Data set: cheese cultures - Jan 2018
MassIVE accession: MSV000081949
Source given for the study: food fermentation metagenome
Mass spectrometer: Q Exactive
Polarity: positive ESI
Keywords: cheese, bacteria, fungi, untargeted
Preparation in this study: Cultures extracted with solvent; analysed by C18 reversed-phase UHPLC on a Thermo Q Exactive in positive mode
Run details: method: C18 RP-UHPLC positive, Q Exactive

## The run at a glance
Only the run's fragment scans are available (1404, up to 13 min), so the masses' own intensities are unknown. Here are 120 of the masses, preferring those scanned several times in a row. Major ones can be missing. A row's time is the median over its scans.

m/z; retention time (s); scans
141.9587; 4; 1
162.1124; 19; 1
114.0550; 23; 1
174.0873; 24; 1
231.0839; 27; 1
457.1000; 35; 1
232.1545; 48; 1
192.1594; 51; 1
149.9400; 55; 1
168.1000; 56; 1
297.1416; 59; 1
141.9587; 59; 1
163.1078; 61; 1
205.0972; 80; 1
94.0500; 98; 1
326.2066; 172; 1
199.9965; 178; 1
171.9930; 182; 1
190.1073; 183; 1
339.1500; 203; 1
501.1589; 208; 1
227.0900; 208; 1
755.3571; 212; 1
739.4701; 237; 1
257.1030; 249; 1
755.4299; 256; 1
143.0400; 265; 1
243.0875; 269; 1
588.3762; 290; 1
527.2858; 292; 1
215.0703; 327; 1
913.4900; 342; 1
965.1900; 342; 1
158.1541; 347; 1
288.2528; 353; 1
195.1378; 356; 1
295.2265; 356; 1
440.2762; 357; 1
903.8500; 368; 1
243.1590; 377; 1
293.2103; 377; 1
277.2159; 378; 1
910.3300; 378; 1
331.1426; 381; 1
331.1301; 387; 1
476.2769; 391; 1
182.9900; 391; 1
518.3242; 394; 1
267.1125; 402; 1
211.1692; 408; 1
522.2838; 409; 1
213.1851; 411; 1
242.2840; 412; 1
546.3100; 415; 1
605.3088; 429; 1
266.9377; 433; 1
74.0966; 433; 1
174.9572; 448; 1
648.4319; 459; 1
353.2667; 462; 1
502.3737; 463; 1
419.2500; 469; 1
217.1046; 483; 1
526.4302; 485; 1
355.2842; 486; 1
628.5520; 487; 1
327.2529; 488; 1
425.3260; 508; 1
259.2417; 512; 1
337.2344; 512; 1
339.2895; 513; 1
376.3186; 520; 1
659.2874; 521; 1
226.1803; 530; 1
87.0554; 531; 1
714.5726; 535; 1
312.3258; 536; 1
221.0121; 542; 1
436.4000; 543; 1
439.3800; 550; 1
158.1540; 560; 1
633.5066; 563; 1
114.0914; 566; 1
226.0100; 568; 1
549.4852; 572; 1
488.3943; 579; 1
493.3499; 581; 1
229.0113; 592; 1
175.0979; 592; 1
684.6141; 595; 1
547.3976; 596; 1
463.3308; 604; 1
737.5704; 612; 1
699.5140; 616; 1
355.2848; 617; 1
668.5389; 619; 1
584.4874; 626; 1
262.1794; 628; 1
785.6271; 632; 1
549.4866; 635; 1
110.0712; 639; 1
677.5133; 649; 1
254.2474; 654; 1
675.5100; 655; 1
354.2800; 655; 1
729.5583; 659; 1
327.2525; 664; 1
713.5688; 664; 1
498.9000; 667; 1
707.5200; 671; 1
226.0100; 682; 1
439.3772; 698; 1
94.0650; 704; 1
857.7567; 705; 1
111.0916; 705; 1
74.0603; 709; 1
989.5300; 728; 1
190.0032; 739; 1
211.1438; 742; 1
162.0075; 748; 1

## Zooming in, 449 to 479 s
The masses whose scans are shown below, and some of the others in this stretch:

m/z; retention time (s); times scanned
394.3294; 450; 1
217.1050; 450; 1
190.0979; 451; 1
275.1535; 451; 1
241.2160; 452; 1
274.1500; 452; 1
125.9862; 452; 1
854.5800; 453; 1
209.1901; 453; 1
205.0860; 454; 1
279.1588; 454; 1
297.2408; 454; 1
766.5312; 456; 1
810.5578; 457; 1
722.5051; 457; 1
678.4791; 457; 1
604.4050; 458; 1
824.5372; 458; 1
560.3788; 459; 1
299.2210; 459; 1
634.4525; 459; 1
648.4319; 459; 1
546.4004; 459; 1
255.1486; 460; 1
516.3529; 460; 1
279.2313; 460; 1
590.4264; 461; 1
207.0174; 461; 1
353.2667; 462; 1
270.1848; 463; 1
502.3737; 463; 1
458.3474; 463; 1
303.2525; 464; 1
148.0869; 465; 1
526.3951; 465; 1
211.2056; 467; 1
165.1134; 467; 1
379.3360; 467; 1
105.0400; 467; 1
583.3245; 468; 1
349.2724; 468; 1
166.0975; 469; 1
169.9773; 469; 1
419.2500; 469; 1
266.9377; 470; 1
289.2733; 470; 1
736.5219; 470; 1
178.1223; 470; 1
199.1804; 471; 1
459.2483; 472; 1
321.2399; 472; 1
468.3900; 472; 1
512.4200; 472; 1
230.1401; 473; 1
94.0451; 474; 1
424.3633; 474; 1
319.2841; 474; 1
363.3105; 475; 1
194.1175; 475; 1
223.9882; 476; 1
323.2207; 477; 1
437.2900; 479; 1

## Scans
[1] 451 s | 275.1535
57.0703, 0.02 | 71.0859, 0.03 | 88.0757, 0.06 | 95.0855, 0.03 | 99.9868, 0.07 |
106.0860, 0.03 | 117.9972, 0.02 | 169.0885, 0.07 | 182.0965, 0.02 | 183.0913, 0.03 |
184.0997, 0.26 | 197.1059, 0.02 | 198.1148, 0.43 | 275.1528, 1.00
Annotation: Likely formula C19H18N2 ([M+H]+, ion C19H19N2+). (p = 0.80). Likely class: Benzene and substituted derivatives.
Possible structures for C19H18N2 [M+H]+ (probability):
PTPD, Cc1ccccc1Nc1ccc(Nc2ccccc2)cc1 (13%)
4-N-(4-methylphenyl)-1-N-phenylbenzene-1,4-diamine, Cc1ccc(Nc2ccc(Nc3ccccc3)cc2)cc1 (9%)
4-N-(3-methylphenyl)-1-N-phenylbenzene-1,4-diamine, Cc1cccc(Nc2ccc(Nc3ccccc3)cc2)c1 (5%)
not listed (73%)
Assigned peaks:
57.0703 C4H9+
71.0859 C5H11+
95.0855 C7H11+
169.0885 C12H11N+•
182.0965 C13H12N+ loss of C6H7N
183.0913 C12H11N2+ loss of C7H8
184.0997 C12H12N2+•
198.1148 C13H14N2+•
275.1528 C19H19N2+ (precursor)

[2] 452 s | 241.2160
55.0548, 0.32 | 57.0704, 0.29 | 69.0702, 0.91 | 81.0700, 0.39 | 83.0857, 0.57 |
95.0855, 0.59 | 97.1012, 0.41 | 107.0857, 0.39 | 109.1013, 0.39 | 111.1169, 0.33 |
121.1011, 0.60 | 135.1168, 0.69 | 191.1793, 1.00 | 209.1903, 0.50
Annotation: Likely formula C15H28O2 ([M+H]+, ion C15H29O2+). (p = 0.77). Likely class: Fatty Acyls.
Assigned peaks:
55.0548 C4H7+
57.0704 C4H9+
69.0702 C5H9+
81.0700 C6H9+
83.0857 C6H11+
95.0855 C7H11+
97.1012 C7H13+
107.0857 C8H11+
109.1013 C8H13+
111.1169 C8H15+
121.1011 C9H13+
191.1793 C14H23+
209.1903 C14H25O+ loss of CH4O

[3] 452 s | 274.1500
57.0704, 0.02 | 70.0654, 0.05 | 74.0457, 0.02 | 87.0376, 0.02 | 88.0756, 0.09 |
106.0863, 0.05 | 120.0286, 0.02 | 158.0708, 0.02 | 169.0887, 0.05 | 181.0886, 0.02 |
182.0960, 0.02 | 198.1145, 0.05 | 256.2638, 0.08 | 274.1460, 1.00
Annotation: Small ions: 106.0863 C4H12NO2+, 70.0654 C4H8N+, 57.0704 C4H9+.

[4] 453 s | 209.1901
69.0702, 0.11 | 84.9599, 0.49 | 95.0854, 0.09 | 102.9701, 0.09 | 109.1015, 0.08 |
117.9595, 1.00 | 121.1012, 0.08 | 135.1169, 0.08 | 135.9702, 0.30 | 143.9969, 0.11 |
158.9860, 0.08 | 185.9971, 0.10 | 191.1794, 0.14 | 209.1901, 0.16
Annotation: The ion is C14H25O+. This scan alone may not settle the call. Much of the strong signal is not assigned to this ion.

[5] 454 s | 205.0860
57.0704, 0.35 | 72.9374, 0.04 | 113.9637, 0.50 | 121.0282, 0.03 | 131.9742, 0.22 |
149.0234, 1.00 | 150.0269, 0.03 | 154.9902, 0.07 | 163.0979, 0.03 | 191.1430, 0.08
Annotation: Likely Monobutyl phthalate, CCCCOC(=O)c1ccccc1C(=O)O (C12H14O4, [M+H-H2O]+). (p = 0.74). Likely class: Benzene and substituted derivatives.
Possible structures for C12H14O4 [M+H-H2O]+ (probability):
Monobutyl phthalate, CCCCOC(=O)c1ccccc1C(=O)O (74%)
not listed (26%)
Assigned peaks:
57.0704 C4H9+ (piece *CCCC)
149.0234 C8H5O3+ (piece *C(=O)c1ccccc1C(=O)O)

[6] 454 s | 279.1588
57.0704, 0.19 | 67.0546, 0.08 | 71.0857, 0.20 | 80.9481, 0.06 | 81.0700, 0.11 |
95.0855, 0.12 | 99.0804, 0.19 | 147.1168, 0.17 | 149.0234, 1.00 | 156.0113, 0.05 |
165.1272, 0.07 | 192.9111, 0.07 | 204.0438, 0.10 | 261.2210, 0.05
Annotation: The ion is C16H23O4+. (p = 1.00). Likely class: Benzene and substituted derivatives.
Possible structures for C16H22O4 [M+H]+ (probability):
Octyl hydrogen phthalate, CCCCCCCCOC(=O)c1ccccc1C(=O)O (7%)
MEHP, CCCCC(CC)COC(=O)c1ccccc1C(=O)O (6%)
Diisobutyl phthalate, CC(C)COC(=O)c1ccccc1C(=O)OCC(C)C (5%)
not listed (82%)
Assigned peaks:
57.0704 C4H9+
67.0546 C5H7+
71.0857 C5H11+
81.0700 C6H9+
95.0855 C7H11+
99.0804 C6H11O+
147.1168 C11H15+
149.0234 C8H5O3+
165.1272 C11H17O+

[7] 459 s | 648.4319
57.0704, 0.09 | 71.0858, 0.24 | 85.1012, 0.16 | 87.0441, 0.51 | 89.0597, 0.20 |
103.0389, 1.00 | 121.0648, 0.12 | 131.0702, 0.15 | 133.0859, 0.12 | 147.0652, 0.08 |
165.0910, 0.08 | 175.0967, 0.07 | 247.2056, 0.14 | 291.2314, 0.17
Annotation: Level 3: related to the [M+NH4]+ ion of Nonoxynol-9, CCCCCCCCCc1ccc(OCCOCCOCCOCCOCCOCCOCCOCCOCCO)cc1, with +O -H2 (+13.9793 Da). Likely C33H58O11, observed as [M+NH4]+. Suggests CH2 oxidized to a carbonyl. The scaffold is a hypothesis.
Assigned peaks:
57.0704 C4H9+
71.0858 C5H11+
85.1012 C6H13+
87.0441 C4H7O2+
89.0597 C4H9O2+
103.0389 C4H7O3+
121.0648 C8H9O+
131.0702 C6H11O3+
133.0859 C6H13O3+
147.0652 C6H11O4+
165.0910 C10H13O2+
175.0967 C8H15O4+
247.2056 C17H27O+
291.2314 C19H31O2+

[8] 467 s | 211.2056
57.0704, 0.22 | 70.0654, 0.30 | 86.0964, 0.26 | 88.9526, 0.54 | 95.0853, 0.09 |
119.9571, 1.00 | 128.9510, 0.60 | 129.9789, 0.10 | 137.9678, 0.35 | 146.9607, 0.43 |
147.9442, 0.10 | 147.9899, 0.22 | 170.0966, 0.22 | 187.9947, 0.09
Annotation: Small ions: 95.0853 C7H11+, 57.0704 C4H9+.

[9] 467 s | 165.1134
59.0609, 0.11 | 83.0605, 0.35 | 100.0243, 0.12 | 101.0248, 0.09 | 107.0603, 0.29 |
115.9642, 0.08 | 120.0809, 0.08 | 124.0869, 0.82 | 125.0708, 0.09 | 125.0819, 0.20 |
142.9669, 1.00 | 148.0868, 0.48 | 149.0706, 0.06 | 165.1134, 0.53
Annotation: The ion is C8H13N4+. (p = 0.91).
Assigned peaks:
59.0609 C2H7N2+
83.0605 C4H7N2+ loss of C4H6N2
107.0603 C6H7N2+ loss of C2H6N2
124.0869 C6H10N3+ loss of C2H3N
125.0819 C5H9N4+ loss of C3H4
148.0868 C8H10N3+ loss of NH3
165.1134 C8H13N4+ (precursor)

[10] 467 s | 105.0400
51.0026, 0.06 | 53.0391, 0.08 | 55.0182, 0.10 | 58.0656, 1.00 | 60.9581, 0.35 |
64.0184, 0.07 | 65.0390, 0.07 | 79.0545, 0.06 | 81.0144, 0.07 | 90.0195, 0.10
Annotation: No confident match or formula.

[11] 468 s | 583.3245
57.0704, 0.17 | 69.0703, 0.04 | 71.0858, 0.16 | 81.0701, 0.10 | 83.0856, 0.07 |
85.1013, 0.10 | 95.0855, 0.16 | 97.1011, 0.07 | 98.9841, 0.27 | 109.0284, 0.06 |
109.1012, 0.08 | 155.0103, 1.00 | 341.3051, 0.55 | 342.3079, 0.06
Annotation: Probably LPI 18:0, C27H53O12P, as [M+H-H2O]+. (p = 0.81).
Assigned peaks:
57.0704 C4H9+
69.0703 C5H9+
71.0858 C5H11+
81.0701 C6H9+
83.0856 C6H11+
85.1013 C6H13+
95.0855 C7H11+
97.1011 C7H13+
98.9841 H4O4P+
109.0284 C6H5O2+
109.1012 C8H13+
155.0103 C3H8O5P+
341.3051 C21H41O3+

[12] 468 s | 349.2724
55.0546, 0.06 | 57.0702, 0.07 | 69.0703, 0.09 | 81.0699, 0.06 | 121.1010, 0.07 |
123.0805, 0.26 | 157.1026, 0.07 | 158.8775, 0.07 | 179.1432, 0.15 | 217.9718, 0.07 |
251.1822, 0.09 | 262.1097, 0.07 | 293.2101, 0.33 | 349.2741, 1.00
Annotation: Likely formula C22H36O3 ([M+H]+, ion C22H37O3+). This scan alone may not settle the call. (p = 0.74).
Assigned peaks:
55.0546 C4H7+
57.0702 C4H9+
69.0703 C5H9+
81.0699 C6H9+
121.1010 C9H13+
123.0805 C8H11O+
179.1432 C12H19O+
293.2101 C18H29O3+ loss of C4H8
349.2741 C22H37O3+ (precursor)

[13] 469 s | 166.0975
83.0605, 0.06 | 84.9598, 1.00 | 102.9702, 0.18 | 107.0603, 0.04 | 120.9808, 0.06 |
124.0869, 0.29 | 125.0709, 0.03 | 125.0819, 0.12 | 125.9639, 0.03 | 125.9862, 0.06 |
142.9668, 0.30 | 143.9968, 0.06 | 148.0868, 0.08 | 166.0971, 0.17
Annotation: Ion formula probably C8H12N3O+. Much of the strong signal is not assigned to this ion.

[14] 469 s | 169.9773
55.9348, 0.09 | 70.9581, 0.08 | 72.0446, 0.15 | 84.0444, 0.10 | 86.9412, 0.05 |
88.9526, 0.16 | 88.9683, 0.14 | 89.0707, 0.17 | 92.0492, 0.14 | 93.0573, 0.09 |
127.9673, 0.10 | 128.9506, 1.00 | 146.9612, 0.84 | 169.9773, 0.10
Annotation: Likely inorganic or metal-containing ion. (p = 0.80)

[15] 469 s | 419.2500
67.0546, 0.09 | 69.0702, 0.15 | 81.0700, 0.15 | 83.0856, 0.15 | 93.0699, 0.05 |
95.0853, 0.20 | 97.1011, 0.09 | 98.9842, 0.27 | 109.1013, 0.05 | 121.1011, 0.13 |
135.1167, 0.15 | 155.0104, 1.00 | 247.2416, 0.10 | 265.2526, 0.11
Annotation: Small ions: 135.1167 C10H15+, 121.1011 C9H13+, 109.1013 C8H13+, 97.1011 C7H13+, 95.0853 C7H11+, 93.0699 C7H9+, 83.0856 C6H11+, 81.0700 C6H9+, 69.0702 C5H9+, 67.0546 C5H7+.

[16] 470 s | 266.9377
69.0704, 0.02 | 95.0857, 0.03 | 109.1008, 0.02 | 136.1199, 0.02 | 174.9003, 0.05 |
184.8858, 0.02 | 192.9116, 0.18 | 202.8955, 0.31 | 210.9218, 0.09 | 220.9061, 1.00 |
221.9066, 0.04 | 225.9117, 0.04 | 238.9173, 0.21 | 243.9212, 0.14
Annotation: Likely inorganic or metal-containing ion. (p = 0.80)

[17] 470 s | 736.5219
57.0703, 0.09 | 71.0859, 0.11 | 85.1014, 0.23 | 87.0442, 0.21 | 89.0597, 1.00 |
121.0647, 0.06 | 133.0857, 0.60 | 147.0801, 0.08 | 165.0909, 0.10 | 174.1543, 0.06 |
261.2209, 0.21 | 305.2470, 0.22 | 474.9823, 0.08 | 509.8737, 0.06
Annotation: Likely formula C38H70O12 ([M+NH4]+, ion C38H74NO12+). (p = 0.90). Likely class: Phenol ethers.
Possible structures for C38H70O12 [M+NH4]+ (probability):
CCCCCCCCCCc1ccc(OCCOCCOCCOCCOCCOCCOCCOCCOCCOCCOCCO)cc1 (in silico) (16%)
not listed (84%)
Assigned peaks:
57.0703 C4H9+
71.0859 C5H11+
85.1014 C6H13+
87.0442 C4H7O2+
89.0597 C4H9O2+
121.0647 C8H9O+
133.0857 C6H13O3+
147.0801 C10H11O+
165.0909 C10H13O2+
261.2209 C18H29O+
305.2470 C20H33O2+

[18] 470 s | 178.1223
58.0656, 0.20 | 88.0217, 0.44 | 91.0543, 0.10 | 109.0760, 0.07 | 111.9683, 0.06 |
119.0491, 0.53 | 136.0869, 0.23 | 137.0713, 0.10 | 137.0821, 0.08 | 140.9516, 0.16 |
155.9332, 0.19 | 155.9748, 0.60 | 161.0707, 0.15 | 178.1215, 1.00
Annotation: Likely formula C11H15NO ([M+H]+, ion C11H16NO+).

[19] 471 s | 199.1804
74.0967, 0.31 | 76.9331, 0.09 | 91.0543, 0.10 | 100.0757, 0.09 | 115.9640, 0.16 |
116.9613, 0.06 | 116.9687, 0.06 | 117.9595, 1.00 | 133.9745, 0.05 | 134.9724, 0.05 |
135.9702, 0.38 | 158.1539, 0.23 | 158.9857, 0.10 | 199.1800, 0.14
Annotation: Ion formula probably C11H23N2O+. Much of the strong signal is not assigned to this ion.

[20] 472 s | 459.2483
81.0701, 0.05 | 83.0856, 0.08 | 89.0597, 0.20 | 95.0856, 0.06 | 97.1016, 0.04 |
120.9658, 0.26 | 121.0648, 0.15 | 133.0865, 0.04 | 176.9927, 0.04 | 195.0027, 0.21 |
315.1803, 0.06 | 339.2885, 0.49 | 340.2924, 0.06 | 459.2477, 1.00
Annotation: The ion is C21H41NaO7P+.

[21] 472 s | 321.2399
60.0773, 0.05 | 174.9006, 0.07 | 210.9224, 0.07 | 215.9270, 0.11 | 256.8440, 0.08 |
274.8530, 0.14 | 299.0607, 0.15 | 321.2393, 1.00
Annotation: The ion is C18H34NaO3+. Another ion of the same compound would help confirm this.

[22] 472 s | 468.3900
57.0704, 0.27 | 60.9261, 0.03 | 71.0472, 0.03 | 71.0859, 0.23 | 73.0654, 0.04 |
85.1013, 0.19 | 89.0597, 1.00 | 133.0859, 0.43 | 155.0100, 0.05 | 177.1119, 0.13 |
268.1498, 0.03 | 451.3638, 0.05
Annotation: [M+NH4]+ of C24H50O7; a weak lead is Hexaethylene glycol monododecyl ether, CCCCCCCCCCCCOCCOCCOCCOCCOCCOCCO or something close to it. (p = 0.55). Likely class: Organooxygen compounds.
Assigned peaks:
57.0704 C4H9+
71.0859 C5H11+
73.0654 C4H9O+
85.1013 C6H13+
451.3638 C24H51O7+ loss of NH3

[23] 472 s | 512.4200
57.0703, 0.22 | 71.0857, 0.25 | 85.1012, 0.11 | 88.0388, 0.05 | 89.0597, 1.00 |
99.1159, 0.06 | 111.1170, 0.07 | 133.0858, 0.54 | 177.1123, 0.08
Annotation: Small ions: 133.0858 C6H13O3+, 111.1170 C8H15+, 89.0597 C4H9O2+, 88.0388 C3H6NO2+, 85.1012 C6H13+, 71.0857 C5H11+, 57.0703 C4H9+.

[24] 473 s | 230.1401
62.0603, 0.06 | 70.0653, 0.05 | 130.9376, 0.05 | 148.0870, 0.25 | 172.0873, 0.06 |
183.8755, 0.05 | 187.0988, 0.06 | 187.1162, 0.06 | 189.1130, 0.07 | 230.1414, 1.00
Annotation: Ion formula probably C12H16N5+. (p = 0.51).
Possible structures for C12H15N5 [M+H]+ (probability):
Cc1nc2c(c(-c3ccn[nH]3)n1)CCN(C)C2 (12%)
not listed (88%)
Assigned peaks:
70.0653 C4H8N+
148.0870 C8H10N3+ loss of C4H6N2
172.0873 C10H10N3+ loss of C2H6N2
187.0988 C10H11N4+ loss of C2H5N
189.1130 C10H13N4+ loss of C2H3N
230.1414 C12H16N5+ (precursor)

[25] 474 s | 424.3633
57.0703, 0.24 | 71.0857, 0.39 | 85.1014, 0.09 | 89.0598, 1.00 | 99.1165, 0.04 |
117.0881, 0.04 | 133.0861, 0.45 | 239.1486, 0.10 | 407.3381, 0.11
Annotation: [M+NH4]+ of C22H46O6; a weak lead is Laureth-5, CCCCCCCCCCCCOCCOCCOCCOCCOCCO or something close to it. (p = 0.69). Likely class: Organooxygen compounds.
Assigned peaks:
57.0703 C4H9+
71.0857 C5H11+
85.1014 C6H13+
99.1165 C7H15+
239.1486 C10H23O6+
407.3381 C22H47O6+ loss of NH3

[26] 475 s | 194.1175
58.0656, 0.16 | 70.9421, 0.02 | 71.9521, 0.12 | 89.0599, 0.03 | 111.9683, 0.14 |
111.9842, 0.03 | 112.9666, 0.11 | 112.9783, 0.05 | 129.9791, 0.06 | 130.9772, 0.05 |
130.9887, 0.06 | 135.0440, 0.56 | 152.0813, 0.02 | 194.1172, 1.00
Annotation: Likely formula C11H16NO2 ([M]+, ion C11H16NO2+). (p = 0.73).
Possible structures for C11H16NO2 [M]+ (probability):
(4-carboxyphenyl)methyl-trimethylazanium, C[N+](C)(C)Cc1ccc(C(=O)O)cc1 (43%)
not listed (57%)
Assigned peaks:
58.0656 C3H8N+
135.0440 C8H7O2+ loss of C3H9N
194.1172 C11H16NO2+ (precursor)

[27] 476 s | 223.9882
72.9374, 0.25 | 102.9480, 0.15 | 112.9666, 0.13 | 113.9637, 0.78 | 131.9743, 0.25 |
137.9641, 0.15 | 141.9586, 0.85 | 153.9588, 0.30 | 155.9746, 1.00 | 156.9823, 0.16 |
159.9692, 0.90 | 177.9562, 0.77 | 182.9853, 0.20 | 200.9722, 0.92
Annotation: Likely inorganic or metal-containing ion. (p = 0.80)

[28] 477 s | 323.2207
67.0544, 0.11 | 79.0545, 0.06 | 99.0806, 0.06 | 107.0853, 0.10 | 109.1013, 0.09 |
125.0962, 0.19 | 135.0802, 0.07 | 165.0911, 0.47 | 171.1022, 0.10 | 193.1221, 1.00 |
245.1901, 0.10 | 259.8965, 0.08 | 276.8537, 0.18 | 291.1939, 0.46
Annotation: Likely formula C19H30O4 ([M+H]+, ion C19H31O4+). (p = 0.85).
Assigned peaks:
67.0544 C5H7+
79.0545 C6H7+
99.0806 C6H11O+
107.0853 C8H11+
109.1013 C8H13+
125.0962 C8H13O+
135.0802 C9H11O+
165.0911 C10H13O2+
171.1022 C9H15O3+
193.1221 C12H17O2+
245.1901 C17H25O+ loss of C2H6O3

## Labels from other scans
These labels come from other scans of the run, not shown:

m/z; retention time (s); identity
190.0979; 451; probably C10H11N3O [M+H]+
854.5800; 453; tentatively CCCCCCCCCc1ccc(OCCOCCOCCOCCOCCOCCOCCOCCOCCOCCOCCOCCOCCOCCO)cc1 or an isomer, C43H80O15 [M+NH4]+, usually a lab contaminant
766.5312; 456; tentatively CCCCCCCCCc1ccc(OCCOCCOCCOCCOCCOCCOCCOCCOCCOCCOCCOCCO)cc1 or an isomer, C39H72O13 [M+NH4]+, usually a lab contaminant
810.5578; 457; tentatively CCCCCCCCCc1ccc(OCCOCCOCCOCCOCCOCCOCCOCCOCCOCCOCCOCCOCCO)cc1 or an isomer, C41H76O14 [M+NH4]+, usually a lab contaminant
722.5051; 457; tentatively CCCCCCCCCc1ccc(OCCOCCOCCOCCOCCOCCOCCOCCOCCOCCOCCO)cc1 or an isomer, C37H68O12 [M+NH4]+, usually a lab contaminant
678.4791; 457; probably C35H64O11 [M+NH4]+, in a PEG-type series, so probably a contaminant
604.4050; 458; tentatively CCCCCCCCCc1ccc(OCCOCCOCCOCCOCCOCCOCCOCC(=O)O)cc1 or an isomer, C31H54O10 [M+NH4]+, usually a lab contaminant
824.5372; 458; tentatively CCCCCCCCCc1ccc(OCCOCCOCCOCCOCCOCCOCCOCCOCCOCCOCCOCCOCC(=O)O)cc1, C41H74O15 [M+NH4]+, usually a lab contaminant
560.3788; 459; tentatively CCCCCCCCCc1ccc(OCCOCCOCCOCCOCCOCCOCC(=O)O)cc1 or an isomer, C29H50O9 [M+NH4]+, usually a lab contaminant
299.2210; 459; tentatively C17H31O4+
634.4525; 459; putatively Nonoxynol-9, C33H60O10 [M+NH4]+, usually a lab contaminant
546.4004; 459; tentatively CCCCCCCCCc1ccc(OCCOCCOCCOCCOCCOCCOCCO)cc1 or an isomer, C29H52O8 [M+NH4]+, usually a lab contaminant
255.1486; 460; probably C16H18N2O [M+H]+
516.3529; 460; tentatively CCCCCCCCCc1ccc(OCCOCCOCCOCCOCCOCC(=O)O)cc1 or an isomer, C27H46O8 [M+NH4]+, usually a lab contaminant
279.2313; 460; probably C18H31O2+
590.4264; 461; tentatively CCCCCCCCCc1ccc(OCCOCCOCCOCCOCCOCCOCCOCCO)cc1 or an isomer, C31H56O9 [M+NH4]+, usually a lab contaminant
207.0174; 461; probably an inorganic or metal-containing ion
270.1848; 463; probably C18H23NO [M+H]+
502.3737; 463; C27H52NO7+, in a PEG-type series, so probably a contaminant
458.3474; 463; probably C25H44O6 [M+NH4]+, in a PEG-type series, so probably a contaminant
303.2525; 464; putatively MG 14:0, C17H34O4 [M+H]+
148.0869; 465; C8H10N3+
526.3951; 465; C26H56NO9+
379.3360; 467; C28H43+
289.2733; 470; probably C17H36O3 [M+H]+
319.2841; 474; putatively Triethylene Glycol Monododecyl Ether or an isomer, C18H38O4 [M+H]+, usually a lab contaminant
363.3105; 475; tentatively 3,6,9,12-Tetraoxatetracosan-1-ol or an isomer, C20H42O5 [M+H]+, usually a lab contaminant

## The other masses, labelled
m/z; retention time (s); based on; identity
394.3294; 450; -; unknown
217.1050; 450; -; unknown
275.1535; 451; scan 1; probably C19H18N2 [M+H]+
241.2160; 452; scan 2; probably C15H28O2 [M+H]+
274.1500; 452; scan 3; unknown
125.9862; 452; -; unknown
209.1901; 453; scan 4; probably C14H25O+ (the spectrum may be mixed)
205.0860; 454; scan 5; likely Monobutyl phthalate, C12H14O4 [M+H-H2O]+, usually a lab contaminant
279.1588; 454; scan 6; C16H23O4+
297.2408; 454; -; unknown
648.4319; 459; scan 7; probably C33H58O11 [M+NH4]+, in a PEG-type series, so probably a contaminant
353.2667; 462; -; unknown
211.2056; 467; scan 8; unknown
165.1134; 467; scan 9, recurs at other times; C8H13N4+ (perhaps background, or a peak's tail)
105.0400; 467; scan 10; unknown
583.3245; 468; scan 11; likely LPI 18:0, C27H53O12P [M+H-H2O]+
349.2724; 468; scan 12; probably C22H36O3 [M+H]+
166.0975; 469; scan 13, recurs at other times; tentatively C8H12N3O+ (the spectrum may be mixed) (perhaps background, or a peak's tail)
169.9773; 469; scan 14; probably an inorganic or metal-containing ion
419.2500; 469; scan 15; unknown
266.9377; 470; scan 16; probably an inorganic or metal-containing ion
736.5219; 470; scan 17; probably C38H70O12 [M+NH4]+
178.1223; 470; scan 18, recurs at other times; probably C11H15NO [M+H]+ (perhaps background, or a peak's tail)
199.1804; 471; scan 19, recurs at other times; tentatively C11H23N2O+ (the spectrum may be mixed) (perhaps background, or a peak's tail)
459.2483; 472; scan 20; probably C21H41NaO7P+
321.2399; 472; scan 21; probably C18H34NaO3+
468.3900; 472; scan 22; tentatively Hexaethylene glycol monododecyl ether or an isomer, C24H50O7 [M+NH4]+, usually a lab contaminant
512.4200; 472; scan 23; unknown
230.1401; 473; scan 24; tentatively C12H16N5+
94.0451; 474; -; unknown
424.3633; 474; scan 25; tentatively Laureth-5 or an isomer, C22H46O6 [M+NH4]+, usually a lab contaminant
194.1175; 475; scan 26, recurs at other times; probably C11H16NO2 [M]+ (perhaps background, or a peak's tail)
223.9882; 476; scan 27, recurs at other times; probably an inorganic or metal-containing ion (perhaps background, or a peak's tail)
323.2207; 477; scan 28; probably C19H30O4 [M+H]+
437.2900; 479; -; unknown